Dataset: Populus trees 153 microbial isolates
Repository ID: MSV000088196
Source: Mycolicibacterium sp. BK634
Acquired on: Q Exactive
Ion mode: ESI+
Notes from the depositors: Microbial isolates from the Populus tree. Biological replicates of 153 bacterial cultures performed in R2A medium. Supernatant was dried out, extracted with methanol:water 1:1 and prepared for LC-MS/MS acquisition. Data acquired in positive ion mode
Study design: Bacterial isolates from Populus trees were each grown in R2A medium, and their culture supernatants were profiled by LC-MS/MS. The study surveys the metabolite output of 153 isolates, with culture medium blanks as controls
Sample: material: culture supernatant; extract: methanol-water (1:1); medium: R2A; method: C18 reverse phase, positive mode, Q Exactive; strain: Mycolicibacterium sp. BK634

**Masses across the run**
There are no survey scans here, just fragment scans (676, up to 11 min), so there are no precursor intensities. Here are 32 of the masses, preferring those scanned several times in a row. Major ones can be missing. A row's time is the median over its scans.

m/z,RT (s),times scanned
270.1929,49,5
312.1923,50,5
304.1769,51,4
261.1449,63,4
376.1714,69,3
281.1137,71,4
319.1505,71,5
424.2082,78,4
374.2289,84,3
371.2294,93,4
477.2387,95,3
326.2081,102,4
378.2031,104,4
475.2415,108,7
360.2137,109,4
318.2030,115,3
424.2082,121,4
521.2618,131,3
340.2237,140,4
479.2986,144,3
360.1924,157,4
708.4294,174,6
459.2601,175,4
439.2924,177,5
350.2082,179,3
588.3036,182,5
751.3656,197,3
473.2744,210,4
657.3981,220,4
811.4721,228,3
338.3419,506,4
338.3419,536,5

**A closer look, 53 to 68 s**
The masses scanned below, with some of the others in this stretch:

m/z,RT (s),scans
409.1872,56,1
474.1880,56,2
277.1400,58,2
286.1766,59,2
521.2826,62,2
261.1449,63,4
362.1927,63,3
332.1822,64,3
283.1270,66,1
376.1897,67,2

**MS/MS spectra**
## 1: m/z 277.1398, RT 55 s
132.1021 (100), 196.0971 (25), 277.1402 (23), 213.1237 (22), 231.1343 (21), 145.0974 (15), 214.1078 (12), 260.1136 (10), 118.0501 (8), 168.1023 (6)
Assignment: Ion C11H21N2O6+, likely [M+H]+ of C11H20N2O6; structure open. Class: Carboxylic acids and derivatives.
Fragment ions: 277.1402: C11H21N2O6+ precursor; 260.1136: C11H18NO6+ loss of NH3; 231.1343: C10H19N2O4+ loss of CH2O2; 214.1078: C10H16NO4+ loss of CH5NO2; 213.1237: C10H17N2O3+ loss of CH2O2 + H2O; 196.0971: C10H14NO3+; 168.1023: C9H14NO2+; 145.0974: C6H13N2O2+; 132.1021: C6H14NO2+; 118.0501: C4H8NO3+

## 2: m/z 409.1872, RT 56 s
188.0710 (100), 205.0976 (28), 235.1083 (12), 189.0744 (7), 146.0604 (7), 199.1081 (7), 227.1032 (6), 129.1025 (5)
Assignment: Ion formula C22H25N4O4+; adduct and structure open. Class: Carboxylic acids and derivatives.
Fragment ions: 235.1083: C12H15N2O3+; 227.1032: C10H15N2O4+; 205.0976: C11H13N2O2+; 199.1081: C9H15N2O3+; 188.0710: C11H10NO2+; 146.0604: C9H8NO+

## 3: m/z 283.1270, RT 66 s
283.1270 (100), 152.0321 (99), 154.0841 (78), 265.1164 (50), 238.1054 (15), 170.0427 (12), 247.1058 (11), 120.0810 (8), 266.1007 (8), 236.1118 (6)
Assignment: [M+Na]+ of C11H20N2O5; a weak lead is gamma-Glutamylleucine, CC(C)CC(NC(=O)CCC(N)C(=O)O)C(=O)O or something close to it. Class: Carboxylic acids and derivatives.
Possible structures for C11H20N2O5 [M+Na]+ (probability): gamma-Glutamylleucine, CC(C)CC(NC(=O)CCC(N)C(=O)O)C(=O)O 0.15; gamma-Glu-Ile, CCC(C)C(NC(=O)CCC(N)C(=O)O)C(=O)O 0.05; other 0.80
Fragment ions: 283.1270: C11H20N2NaO5+ precursor; 266.1007: C11H17NNaO5+ loss of NH3; 265.1164: C11H18N2NaO4+ loss of H2O; 238.1054: C10H17NNaO4+ loss of CH3NO; 170.0427: C5H9NNaO4+; 154.0841: C6H13NNaO2+; 152.0321: C5H7NNaO3+

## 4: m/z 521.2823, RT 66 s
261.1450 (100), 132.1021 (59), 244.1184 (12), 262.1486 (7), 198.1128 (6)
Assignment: Appears at about the same time as scan 3, and the two masses fit one molecule, C11H20N2O5, as [M+Na]+ there and [2M+H]+ here. That would make the ion C22H41N4O10+.
Fragment ions: 261.1450: C11H21N2O5+; 244.1184: C11H18NO5+; 198.1128: C10H16NO3+; 132.1021: C6H14NO2+

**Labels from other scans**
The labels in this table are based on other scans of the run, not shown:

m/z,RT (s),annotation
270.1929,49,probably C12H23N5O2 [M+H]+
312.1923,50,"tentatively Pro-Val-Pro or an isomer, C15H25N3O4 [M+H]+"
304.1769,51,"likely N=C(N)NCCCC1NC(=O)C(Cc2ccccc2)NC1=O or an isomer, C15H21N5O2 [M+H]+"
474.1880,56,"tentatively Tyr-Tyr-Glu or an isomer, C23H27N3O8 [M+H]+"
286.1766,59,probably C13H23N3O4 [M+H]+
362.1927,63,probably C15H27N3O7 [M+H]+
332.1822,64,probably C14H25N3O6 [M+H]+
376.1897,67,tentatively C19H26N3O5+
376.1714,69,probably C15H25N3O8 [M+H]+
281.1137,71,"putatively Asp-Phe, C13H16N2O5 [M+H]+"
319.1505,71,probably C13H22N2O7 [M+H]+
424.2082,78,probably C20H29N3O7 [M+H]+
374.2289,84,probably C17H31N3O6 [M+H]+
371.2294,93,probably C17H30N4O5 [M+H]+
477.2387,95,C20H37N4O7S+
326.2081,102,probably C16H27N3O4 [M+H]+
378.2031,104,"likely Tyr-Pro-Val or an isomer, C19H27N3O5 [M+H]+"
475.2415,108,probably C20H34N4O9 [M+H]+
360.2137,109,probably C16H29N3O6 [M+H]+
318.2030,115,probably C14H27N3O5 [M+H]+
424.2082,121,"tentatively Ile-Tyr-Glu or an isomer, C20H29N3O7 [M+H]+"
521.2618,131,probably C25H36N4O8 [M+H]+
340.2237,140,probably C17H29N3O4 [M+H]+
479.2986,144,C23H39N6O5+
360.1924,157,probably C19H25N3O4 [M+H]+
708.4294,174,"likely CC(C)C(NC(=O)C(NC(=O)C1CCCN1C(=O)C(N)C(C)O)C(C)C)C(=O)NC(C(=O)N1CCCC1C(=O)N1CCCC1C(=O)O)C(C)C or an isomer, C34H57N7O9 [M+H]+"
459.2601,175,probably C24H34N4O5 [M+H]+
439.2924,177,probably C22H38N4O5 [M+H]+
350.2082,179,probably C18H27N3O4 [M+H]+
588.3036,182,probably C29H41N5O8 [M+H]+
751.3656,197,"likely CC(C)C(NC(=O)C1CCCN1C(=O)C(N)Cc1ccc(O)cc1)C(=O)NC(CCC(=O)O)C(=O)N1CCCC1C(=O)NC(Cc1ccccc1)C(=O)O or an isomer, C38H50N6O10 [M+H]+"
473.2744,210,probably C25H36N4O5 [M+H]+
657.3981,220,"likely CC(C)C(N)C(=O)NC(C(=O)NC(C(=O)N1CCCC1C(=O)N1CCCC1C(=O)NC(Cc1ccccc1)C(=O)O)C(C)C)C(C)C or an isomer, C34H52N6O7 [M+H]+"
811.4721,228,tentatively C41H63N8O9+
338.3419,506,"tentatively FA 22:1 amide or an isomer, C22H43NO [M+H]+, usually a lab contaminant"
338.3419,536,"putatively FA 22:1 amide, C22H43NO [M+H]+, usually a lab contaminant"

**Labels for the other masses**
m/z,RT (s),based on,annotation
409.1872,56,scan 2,C22H25N4O4+
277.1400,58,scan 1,probably C11H20N2O6 [M+H]+
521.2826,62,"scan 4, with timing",probably [2M+H]+ of the molecule that gives 283.1270 (tentatively gamma-Glutamylleucine or an isomer)
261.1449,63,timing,probably [M+H]+ of the molecule that gives 283.1270 (tentatively gamma-Glutamylleucine or an isomer)
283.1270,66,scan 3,"tentatively gamma-Glutamylleucine or an isomer, C11H20N2O5 [M+Na]+"

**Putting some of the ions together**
- At 66 s, 3 masses probably come from one molecule, tentatively gamma-Glutamylleucine or an isomer (C11H20N2O5): 283.1270 [M+Na]+, 261.1449 [M+H]+ and 521.2826 [2M+H]+.